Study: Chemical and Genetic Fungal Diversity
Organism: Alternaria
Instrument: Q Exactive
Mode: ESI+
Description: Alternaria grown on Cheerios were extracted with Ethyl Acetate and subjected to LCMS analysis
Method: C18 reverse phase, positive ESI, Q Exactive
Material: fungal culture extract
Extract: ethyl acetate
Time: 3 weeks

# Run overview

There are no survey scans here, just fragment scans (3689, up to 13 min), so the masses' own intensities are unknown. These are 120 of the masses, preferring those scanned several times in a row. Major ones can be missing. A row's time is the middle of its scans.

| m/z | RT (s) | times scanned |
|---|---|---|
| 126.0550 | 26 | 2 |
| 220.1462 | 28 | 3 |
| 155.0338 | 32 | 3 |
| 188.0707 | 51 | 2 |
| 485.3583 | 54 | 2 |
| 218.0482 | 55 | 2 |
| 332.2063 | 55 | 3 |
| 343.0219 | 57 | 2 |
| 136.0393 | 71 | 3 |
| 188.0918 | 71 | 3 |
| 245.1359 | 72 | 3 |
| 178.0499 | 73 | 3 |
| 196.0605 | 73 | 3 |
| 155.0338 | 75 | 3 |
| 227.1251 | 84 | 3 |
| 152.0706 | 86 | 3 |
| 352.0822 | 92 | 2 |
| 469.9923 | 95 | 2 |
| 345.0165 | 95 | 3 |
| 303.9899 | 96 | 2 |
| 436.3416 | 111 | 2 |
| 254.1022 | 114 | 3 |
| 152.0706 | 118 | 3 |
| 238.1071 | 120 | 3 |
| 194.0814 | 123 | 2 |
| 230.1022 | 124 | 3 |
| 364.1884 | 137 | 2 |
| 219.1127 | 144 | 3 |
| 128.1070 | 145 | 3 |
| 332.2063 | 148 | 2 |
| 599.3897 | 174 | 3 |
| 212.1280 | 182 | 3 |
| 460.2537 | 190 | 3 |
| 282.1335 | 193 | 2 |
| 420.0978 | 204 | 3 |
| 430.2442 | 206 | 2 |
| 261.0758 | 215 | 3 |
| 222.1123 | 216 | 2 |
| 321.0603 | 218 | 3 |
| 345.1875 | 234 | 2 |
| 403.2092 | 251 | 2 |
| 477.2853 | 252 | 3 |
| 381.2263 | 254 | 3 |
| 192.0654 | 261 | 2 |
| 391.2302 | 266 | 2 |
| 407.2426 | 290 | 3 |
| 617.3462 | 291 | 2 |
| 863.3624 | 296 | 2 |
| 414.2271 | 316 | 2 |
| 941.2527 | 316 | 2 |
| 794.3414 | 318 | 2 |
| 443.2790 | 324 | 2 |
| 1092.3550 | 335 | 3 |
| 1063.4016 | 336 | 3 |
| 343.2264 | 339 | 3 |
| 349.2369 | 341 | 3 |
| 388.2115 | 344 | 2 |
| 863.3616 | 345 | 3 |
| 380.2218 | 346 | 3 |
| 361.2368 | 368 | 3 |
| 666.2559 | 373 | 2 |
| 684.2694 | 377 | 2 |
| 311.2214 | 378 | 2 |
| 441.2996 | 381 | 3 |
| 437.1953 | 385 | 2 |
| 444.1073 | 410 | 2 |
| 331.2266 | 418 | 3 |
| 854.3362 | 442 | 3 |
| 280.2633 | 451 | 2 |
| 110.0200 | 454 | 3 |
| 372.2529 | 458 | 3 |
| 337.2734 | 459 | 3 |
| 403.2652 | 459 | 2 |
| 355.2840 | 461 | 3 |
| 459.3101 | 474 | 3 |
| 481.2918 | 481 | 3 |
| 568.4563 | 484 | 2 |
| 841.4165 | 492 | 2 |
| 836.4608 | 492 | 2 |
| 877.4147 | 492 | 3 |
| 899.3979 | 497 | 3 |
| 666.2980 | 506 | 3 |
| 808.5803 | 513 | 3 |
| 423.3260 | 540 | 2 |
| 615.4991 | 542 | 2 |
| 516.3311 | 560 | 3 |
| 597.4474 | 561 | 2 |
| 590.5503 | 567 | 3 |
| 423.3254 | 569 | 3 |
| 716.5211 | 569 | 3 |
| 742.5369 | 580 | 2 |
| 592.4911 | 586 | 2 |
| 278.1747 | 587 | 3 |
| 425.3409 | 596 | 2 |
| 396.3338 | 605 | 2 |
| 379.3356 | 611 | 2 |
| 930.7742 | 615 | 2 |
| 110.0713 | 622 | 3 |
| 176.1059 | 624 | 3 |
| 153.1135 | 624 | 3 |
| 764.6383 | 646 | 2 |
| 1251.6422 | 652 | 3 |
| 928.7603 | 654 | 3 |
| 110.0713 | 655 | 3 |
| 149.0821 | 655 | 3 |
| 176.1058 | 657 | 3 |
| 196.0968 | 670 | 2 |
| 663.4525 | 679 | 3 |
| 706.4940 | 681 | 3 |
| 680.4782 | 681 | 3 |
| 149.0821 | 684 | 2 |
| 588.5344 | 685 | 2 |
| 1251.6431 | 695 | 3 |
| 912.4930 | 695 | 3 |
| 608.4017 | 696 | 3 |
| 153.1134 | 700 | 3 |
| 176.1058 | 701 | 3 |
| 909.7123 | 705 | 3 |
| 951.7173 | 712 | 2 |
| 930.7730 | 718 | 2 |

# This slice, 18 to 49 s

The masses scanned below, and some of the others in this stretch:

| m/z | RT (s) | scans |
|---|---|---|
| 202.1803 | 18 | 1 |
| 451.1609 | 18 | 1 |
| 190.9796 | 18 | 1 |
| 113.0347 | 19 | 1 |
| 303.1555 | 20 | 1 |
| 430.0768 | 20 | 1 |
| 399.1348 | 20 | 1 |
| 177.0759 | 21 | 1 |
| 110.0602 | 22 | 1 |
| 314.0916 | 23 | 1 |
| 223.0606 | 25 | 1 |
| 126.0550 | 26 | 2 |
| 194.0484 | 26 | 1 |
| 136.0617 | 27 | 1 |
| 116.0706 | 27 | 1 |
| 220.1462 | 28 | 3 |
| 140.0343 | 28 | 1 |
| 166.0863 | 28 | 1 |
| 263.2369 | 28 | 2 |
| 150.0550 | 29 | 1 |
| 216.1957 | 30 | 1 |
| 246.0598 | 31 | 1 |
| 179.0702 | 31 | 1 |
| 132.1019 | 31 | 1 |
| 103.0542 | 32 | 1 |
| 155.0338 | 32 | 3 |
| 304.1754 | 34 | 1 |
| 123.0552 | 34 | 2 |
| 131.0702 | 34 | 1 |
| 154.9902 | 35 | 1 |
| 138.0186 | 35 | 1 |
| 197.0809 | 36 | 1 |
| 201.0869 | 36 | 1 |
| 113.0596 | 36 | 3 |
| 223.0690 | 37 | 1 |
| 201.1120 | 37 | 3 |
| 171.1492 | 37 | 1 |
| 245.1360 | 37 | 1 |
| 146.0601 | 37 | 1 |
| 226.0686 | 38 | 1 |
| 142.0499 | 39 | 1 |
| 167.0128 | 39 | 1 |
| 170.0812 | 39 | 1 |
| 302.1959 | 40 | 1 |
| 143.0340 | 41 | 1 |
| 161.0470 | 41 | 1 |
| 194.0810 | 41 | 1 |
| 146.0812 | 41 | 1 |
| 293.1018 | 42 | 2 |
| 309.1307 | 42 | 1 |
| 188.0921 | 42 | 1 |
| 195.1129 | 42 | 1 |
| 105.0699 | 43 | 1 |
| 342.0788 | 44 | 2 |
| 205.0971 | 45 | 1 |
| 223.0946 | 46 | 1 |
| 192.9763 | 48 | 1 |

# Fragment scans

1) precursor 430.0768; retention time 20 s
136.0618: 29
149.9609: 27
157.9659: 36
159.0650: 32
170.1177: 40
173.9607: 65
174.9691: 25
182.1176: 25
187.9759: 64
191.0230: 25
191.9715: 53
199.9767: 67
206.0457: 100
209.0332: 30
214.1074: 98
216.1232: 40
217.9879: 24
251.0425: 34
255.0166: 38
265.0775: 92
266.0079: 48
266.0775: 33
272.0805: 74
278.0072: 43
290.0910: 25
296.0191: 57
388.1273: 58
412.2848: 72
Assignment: Low-mass fragments fit 170.1177 C9H16NO2+, 159.0650 C7H11O4+, 136.0618 C5H6N5+. Possible markers: 136.0618 (protonated adenine). Formula: undetermined. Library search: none.

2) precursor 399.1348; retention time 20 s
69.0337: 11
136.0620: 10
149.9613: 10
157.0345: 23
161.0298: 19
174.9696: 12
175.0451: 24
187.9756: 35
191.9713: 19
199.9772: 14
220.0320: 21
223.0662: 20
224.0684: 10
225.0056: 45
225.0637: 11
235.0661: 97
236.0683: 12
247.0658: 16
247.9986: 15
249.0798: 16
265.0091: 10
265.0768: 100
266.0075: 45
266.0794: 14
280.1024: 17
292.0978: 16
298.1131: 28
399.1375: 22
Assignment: Low-mass fragments fit 136.0620 C5H6N5+, 69.0337 C4H5O+. Formula: undetermined. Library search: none.

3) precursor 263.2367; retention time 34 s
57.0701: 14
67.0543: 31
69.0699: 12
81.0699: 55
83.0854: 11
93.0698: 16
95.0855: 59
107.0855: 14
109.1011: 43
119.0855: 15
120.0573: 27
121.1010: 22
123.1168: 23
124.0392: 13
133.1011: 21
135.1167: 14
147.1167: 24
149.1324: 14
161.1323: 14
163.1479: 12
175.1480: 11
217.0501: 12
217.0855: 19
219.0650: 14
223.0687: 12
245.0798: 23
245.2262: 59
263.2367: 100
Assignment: The ion is C18H31O+. (p = 1.00). Likely class: Fatty Acyls.
Annotated peaks: 57.0701 C4H9+ | 67.0543 C5H7+ | 69.0699 C5H9+ | 81.0699 C6H9+ | 83.0854 C6H11+ | 93.0698 C7H9+ | 95.0855 C7H11+ | 107.0855 C8H11+ | 109.1011 C8H13+ | 119.0855 C9H11+ | 121.1010 C9H13+ | 123.1168 C9H15+ | 133.1011 C10H13+ | 135.1167 C10H15+ | 147.1167 C11H15+ | 149.1324 C11H17+ | 161.1323 C12H17+ | 163.1479 C12H19+ | 175.1480 C13H19+ (C5H12O lost) | 245.2262 C18H29+ (H2O lost) | 263.2367 C18H31O+ (precursor)

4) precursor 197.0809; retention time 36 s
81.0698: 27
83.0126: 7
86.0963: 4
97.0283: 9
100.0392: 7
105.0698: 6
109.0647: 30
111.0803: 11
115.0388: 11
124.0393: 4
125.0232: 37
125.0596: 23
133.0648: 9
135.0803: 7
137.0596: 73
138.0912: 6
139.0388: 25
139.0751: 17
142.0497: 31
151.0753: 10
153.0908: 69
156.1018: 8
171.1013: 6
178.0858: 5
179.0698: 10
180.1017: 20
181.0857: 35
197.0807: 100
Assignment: The ion is C10H13O4+. (p = 0.99).
Annotated peaks: 81.0698 C6H9+ | 83.0126 C4H3O2+ | 97.0283 C5H5O2+ | 105.0698 C8H9+ (C2H4O4 lost) | 109.0647 C7H9O+ (C3H4O3 lost) | 111.0803 C7H11O+ (C3H2O3 lost) | 115.0388 C5H7O3+ (C5H6O lost) | 125.0232 C6H5O3+ (C4H8O lost) | 125.0596 C7H9O2+ (C3H4O2 lost) | 133.0648 C9H9O+ (CH2O2 + H2O lost) | 135.0803 C9H11O+ (CH2O3 lost) | 137.0596 C8H9O2+ (C2H4O2 lost) | 139.0388 C7H7O3+ (C3H6O lost) | 139.0751 C8H11O2+ (C2H2O2 lost) | 151.0753 C9H11O2+ (CH2O2 lost) | 153.0908 C9H13O2+ (CO2 lost) | 179.0698 C10H11O3+ (H2O lost) | 197.0807 C10H13O4+ (precursor)

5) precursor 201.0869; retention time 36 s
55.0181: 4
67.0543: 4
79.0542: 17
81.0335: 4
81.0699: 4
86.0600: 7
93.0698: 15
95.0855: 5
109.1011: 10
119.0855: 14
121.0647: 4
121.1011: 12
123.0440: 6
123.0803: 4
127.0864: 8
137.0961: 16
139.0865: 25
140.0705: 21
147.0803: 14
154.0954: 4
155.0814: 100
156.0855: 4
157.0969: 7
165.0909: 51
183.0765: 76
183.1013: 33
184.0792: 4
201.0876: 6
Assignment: Likely formula C8H12N2O4 ([M+H]+, ion C8H13N2O4+). (p = 0.74).
Annotated peaks: 67.0543 C5H7+ | 79.0542 C6H7+ | 81.0335 C5H5O+ | 81.0699 C6H9+ | 86.0600 C4H8NO+ | 93.0698 C7H9+ | 95.0855 C7H11+ | 123.0440 C7H7O2+ (CH6N2O2 lost) | 127.0864 C6H11N2O+ (C2H2O3 lost) | 139.0865 C7H11N2O+ (CH2O3 lost) | 140.0705 C7H10NO2+ (CH3NO2 lost) | 155.0814 C7H11N2O2+ (CH2O2 lost) | 157.0969 C7H13N2O2+ (CO2 lost) | 183.0765 C8H11N2O3+ (H2O lost) | 201.0876 C8H13N2O4+ (precursor)

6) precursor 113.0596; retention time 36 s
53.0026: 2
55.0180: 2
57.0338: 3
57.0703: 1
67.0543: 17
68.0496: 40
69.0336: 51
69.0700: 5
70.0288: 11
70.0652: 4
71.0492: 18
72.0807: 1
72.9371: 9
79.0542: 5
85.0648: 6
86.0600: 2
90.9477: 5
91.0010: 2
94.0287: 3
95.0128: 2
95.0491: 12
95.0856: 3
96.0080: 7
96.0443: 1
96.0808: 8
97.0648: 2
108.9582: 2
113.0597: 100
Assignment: The ion is C6H9O2+. May be an in-source fragment. (p = 1.00).
Annotated peaks: 57.0338 C3H5O+ (C3H4O lost) | 67.0543 C5H7+ (CH2O2 lost) | 69.0336 C4H5O+ (C2H4O lost) | 69.0700 C5H9+ (CO2 lost) | 71.0492 C4H7O+ (C2H2O lost) | 85.0648 C5H9O+ (CO lost) | 95.0491 C6H7O+ (H2O lost) | 113.0597 C6H9O2+ (precursor)

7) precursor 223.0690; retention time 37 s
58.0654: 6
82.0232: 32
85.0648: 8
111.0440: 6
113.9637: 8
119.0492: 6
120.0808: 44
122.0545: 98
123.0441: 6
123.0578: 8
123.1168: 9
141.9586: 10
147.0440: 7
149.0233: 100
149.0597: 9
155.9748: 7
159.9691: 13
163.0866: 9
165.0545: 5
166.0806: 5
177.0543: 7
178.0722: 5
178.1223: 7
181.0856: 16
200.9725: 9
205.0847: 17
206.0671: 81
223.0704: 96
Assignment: Elutes with scan 5, and together they fit one molecule, C8H12N2O4, as [M+H]+ there and [M+Na]+ here. Going by this scan only: Low-mass fragments fit 123.0441 C7H7O2+, 111.0440 C6H7O2+, 85.0648 C5H9O+, 58.0654 C3H8N+. Formula: undetermined. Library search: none.

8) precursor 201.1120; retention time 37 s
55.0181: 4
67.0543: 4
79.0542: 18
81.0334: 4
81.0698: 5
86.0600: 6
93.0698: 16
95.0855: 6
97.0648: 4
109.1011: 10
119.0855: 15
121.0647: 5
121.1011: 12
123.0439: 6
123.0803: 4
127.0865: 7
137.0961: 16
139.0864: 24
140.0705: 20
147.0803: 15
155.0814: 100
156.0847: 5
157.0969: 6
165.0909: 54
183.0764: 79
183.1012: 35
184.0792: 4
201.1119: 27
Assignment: Likely formula C10H16O4 ([M+H]+, ion C10H17O4+).

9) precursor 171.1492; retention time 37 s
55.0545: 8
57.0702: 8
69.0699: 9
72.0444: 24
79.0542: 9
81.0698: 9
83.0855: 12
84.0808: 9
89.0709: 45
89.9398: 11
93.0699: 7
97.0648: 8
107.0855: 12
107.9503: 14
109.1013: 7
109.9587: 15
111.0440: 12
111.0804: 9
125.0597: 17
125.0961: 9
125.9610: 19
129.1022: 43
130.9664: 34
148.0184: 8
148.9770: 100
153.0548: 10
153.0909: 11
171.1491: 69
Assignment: Likely formula C9H18N2O ([M+H]+, ion C9H19N2O+). Much of the strong signal is not assigned to this ion.

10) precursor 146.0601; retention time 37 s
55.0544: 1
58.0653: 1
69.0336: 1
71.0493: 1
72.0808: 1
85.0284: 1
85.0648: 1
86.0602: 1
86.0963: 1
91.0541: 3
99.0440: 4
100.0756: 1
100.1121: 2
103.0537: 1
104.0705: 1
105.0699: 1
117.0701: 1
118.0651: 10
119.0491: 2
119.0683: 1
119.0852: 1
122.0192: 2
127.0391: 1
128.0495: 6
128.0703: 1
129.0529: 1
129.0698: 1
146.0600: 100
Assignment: The ion is C9H8NO+. (p = 1.00).
Annotated peaks: 69.0336 C4H5O+ (C5H3N lost) | 91.0541 C7H7+ (C2HNO lost) | 103.0537 C8H7+ (HNCO lost) | 118.0651 C8H8N+ (CO lost) | 119.0491 C8H7O+ (HCN lost) | 128.0495 C9H6N+ (H2O lost) | 146.0600 C9H8NO+ (precursor)

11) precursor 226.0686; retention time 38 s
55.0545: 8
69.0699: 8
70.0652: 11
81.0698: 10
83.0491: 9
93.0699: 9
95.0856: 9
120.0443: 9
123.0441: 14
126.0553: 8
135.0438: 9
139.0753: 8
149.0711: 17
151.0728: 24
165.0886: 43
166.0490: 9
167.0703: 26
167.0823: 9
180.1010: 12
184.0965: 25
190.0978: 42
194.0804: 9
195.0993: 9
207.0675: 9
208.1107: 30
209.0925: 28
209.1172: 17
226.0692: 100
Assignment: The ion is C8H13NNaO5+. Another ion of the same compound would help confirm this. Much of the strong signal is not assigned to this ion.

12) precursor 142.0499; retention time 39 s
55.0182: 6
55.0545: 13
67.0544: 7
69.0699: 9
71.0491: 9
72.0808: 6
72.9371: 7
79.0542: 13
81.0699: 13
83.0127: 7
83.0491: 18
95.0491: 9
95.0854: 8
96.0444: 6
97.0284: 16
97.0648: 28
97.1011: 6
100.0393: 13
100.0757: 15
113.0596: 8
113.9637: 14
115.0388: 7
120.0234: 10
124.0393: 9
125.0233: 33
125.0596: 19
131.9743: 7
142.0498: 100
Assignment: The ion is C6H8NO3+. This scan alone may not settle the call.

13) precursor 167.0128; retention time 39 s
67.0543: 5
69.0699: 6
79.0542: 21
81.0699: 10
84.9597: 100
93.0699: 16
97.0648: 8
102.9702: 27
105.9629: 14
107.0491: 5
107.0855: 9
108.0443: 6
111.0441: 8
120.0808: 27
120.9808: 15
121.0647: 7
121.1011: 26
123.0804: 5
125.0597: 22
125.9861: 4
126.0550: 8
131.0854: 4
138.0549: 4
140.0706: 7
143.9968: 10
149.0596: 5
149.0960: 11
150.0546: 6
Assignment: Probably not a sample metabolite as such: calcium adduct ion, CaC5H7N2O2+. This scan alone may not settle the call. (p = 0.87)

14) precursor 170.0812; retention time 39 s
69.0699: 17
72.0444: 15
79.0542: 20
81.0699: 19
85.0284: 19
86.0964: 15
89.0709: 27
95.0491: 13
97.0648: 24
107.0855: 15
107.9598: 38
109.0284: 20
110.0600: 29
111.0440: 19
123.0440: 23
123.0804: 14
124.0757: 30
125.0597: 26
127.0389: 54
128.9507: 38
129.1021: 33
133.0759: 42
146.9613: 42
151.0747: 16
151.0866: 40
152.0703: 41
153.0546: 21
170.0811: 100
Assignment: The ion is C8H12NO3+. (p = 0.90).
Annotated peaks: 69.0699 C5H9+ | 72.0444 C3H6NO+ (C5H6O2 lost) | 79.0542 C6H7+ (C2H5NO3 lost) | 81.0699 C6H9+ (C2H3NO3 lost) | 85.0284 C4H5O2+ (C4H7NO lost) | 86.0964 C5H12N+ (C3O3 lost) | 95.0491 C6H7O+ (C2H5NO2 lost) | 97.0648 C6H9O+ (C2H3NO2 lost) | 109.0284 C6H5O2+ (C2H7NO lost) | 110.0600 C6H8NO+ (C2H4O2 lost) | 111.0440 C6H7O2+ (C2H5NO lost) | 123.0440 C7H7O2+ (CH5NO lost) | 124.0757 C7H10NO+ (CH2O2 lost) | 125.0597 C7H9O2+ (CH3NO lost) | 127.0389 C6H7O3+ (C2H5N lost) | 152.0703 C8H10NO2+ (H2O lost) | 153.0546 C8H9O3+ (NH3 lost) | 170.0811 C8H12NO3+ (precursor)

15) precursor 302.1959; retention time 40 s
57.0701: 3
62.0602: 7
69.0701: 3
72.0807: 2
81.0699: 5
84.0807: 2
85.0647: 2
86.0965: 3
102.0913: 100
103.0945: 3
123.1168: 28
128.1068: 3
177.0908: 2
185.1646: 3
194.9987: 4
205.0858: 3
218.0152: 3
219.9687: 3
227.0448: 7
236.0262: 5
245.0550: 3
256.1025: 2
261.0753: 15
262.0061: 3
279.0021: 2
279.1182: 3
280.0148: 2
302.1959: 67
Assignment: Tentatively CC1(C)CC(OC(=O)CCC(=O)O)CC(C)(C)N1CCO (C15H27NO5, [M+H]+). (p = 0.61).
Chance of each structure for C15H27NO5 [M+H]+: CC1(C)CC(OC(=O)CCC(=O)O)CC(C)(C)N1CCO, p=61% | CC1(C)CC(O)CC(C)(C)N1CCOC(=O)CCC(=O)O, p=5% | CCON1C(C)(C)CC(OC(=O)CCC(=O)O)CC1(C)C, p=4% | CC(O)N1C(C)(C)CC(OC(=O)CCC(=O)O)CC1(C)C, p=3% | none of these, p=27%
Annotated peaks: 62.0602 C2H8NO+ | 81.0699 C6H9+ | 102.0913 C5H12NO+ | 123.1168 C9H15+ | 302.1959 C15H28NO5+ (precursor)

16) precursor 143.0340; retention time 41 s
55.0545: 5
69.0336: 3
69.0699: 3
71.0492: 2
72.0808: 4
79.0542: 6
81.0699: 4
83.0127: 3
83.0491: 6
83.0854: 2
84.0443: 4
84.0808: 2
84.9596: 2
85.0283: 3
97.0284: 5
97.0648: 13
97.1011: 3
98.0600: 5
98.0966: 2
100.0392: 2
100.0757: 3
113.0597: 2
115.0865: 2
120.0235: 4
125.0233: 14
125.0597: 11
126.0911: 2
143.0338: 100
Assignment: Precursor loses H2O to 125.0233, CH2O2 to 97.0284, C2H4O2 to 83.0127, C2H2O3 to 69.0336. Low-mass fragments fit 125.0233 C6H5O3+, 97.0284 C5H5O2+, 85.0283 C4H5O2+, 83.0491 C5H7O+, 83.0127 C4H3O2+, 71.0492 C4H7O+, 69.0336 C4H5O+, 55.0545 C4H7+. Formula: undetermined. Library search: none.

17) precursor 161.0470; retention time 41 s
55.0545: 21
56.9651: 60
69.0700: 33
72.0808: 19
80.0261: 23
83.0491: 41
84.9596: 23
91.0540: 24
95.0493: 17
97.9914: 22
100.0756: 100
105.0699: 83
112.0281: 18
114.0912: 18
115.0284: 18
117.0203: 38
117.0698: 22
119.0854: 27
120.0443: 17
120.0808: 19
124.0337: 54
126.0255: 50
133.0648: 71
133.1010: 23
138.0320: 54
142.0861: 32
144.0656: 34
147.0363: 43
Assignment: Low-mass fragments fit 100.0756 C5H10NO+, 95.0493 C6H7O+, 91.0540 C7H7+, 83.0491 C5H7O+, 72.0808 C4H10N+, 69.0700 C5H9+, 55.0545 C4H7+. Possible markers: 91.0540 (benzyl or tropylium). Formula: undetermined. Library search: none.

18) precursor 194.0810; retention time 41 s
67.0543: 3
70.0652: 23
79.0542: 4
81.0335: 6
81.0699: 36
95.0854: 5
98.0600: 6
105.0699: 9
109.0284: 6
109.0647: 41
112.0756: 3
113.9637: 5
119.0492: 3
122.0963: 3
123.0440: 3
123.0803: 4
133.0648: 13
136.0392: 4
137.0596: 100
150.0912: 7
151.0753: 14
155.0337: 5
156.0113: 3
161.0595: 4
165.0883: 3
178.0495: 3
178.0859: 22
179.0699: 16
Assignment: The ion is C10H12NO3+. (p = 0.96).
Annotated peaks: 70.0652 C4H8N+ | 79.0542 C6H7+ | 81.0335 C5H5O+ | 81.0699 C6H9+ | 95.0854 C7H11+ (C3HNO3 lost) | 98.0600 C5H8NO+ (C5H4O2 lost) | 105.0699 C8H9+ (C2H3NO3 lost) | 109.0284 C6H5O2+ (C4H7NO lost) | 109.0647 C7H9O+ (C3H3NO2 lost) | 123.0803 C8H11O+ (C2HNO2 lost) | 133.0648 C9H9O+ (CH3NO2 lost) | 137.0596 C8H9O2+ (C2H3NO lost) | 150.0912 C9H12NO+ (CO2 lost) | 151.0753 C9H11O2+ (HNCO lost)

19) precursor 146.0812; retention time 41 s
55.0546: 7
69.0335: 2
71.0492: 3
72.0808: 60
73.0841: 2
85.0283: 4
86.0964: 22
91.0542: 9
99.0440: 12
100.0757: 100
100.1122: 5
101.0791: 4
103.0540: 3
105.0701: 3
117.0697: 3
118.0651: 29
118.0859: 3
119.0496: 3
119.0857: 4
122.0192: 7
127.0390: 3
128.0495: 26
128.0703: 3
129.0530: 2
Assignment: Likely formula C6H11NO3 ([M+H]+, ion C6H12NO3+). (p = 0.97). Likely class: Carboxylic acids and derivatives.
Chance of each structure for C6H11NO3 [M+H]+: 2-formamido-3-methylbutanoic acid, CC(C)C(NC=O)C(=O)O, p=48% | none of these, p=52%
Annotated peaks: 55.0546 C4H7+ (C2H5NO3 lost) | 72.0808 C4H10N+ (C2H2O3 lost) | 99.0440 C5H7O2+ (CH5NO lost) | 100.0757 C5H10NO+ (CH2O2 lost)

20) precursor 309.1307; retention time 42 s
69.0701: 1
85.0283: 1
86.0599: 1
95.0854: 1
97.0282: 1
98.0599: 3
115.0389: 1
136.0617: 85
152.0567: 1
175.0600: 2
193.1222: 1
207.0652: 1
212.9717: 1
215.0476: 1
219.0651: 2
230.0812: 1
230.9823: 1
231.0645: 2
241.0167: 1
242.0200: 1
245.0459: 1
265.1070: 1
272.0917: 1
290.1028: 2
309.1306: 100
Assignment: Best ion formula, uncertain: C12H17N6O4+. (p = 0.54).
Annotated peaks: 136.0617 C5H6N5+ | 309.1306 C12H17N6O4+ (precursor)

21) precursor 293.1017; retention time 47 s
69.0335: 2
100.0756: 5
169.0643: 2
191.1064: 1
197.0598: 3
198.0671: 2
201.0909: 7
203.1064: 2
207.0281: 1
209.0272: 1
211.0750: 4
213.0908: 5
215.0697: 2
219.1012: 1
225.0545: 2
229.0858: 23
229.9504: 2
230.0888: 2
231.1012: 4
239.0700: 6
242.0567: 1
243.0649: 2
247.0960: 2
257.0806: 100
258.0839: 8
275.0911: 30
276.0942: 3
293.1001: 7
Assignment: C15H16O6, seen as [M+H]+. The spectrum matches Altenuene, COc1cc(O)c2c(c1)C1=CC(O)C(O)CC1(C)OC2=O (MSI level 2).
Annotated peaks: 69.0335 C4H5O+ | 169.0643 C12H9O+ | 191.1064 C12H15O2+ | 197.0598 C13H9O2+ | 201.0909 C13H13O2+ (C2H4O4 lost) | 203.1064 C13H15O2+ (C2H2O4 lost) | 211.0750 C14H11O2+ | 213.0908 C14H13O2+ (CH4O4 lost) | 215.0697 C13H11O3+ (C2H6O3 lost) | 225.0545 C14H9O3+ | 229.0858 C14H13O3+ (CH2O2 + H2O lost) | 231.1012 C14H15O3+ (CH2O3 lost) | 239.0700 C15H11O3+ (3 H2O lost) | 257.0806 C15H13O4+ (2 H2O lost) | 275.0911 C15H15O5+ (H2O lost) | 293.1001 C15H17O6+ (precursor)

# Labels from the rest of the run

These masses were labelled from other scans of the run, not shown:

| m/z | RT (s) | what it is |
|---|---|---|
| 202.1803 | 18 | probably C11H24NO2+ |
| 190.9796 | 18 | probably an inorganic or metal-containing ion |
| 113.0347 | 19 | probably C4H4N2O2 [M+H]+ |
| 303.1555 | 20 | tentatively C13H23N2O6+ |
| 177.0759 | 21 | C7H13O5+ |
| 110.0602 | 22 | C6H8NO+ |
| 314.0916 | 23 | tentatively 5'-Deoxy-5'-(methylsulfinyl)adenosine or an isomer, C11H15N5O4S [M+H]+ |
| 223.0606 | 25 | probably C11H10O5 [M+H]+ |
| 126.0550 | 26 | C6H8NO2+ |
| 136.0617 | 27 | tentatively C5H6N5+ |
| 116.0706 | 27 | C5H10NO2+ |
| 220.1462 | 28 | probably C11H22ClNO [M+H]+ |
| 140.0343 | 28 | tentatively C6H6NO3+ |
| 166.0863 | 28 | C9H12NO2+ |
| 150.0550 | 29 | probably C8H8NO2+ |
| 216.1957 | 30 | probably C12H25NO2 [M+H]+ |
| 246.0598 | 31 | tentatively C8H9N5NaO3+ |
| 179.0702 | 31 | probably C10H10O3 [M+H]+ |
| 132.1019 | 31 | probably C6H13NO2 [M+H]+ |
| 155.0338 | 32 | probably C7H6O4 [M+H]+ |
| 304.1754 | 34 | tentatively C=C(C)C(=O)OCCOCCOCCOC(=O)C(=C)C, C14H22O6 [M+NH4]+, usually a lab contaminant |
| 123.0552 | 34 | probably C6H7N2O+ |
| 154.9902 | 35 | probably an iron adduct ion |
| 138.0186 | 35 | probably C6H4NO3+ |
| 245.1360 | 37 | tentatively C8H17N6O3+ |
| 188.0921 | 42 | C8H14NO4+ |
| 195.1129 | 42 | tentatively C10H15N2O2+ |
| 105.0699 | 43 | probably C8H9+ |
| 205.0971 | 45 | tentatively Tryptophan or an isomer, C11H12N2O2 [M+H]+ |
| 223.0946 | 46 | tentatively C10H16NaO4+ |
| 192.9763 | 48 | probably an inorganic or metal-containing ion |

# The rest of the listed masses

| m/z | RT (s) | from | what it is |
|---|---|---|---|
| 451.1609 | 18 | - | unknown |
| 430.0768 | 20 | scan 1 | unknown |
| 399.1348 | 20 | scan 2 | unknown |
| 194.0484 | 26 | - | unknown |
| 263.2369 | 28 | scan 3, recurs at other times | C18H31O+ (perhaps background, or a peak's tail) |
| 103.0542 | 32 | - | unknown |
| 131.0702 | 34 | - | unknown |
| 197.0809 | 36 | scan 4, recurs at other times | C10H13O4+ (perhaps background, or a peak's tail) |
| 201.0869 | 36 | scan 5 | probably C8H12N2O4 [M+H]+ |
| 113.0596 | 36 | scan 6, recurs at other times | C6H9O2+ (perhaps background, or a peak's tail) |
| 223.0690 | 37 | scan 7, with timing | probably [M+Na]+ of the molecule that gives 201.0869 (C8H12N2O4) |
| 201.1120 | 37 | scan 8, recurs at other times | probably C10H16O4 [M+H]+ (perhaps background, or a peak's tail) |
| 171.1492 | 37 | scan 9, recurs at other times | probably C9H18N2O [M+H]+ (the spectrum may be mixed) (perhaps background, or a peak's tail) |
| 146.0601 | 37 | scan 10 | C9H8NO+ |
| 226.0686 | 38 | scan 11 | probably C8H13NNaO5+ (the spectrum may be mixed) |
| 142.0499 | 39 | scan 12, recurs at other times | probably C6H8NO3+ (perhaps background, or a peak's tail) |
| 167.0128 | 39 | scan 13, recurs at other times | probably a calcium adduct ion (perhaps background, or a peak's tail) |
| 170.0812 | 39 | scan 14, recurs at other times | C8H12NO3+ (perhaps background, or a peak's tail) |
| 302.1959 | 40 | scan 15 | tentatively CC1(C)CC(OC(=O)CCC(=O)O)CC(C)(C)N1CCO, C15H27NO5 [M+H]+, usually a lab contaminant |
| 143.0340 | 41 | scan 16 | unknown |
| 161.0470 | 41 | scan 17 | unknown |
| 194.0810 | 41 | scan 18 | C10H12NO3+ |
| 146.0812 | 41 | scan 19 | probably C6H11NO3 [M+H]+ |
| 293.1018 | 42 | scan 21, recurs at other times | putatively Altenuene, C15H16O6 [M+H]+ (perhaps background, or a peak's tail) |
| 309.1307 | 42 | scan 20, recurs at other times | tentatively C12H17N6O4+ (perhaps background, or a peak's tail) |
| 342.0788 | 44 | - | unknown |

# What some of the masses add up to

- At 36 s, 2 masses probably come from one molecule, C8H12N2O4: 201.0869 [M+H]+ and 223.0690 [M+Na]+.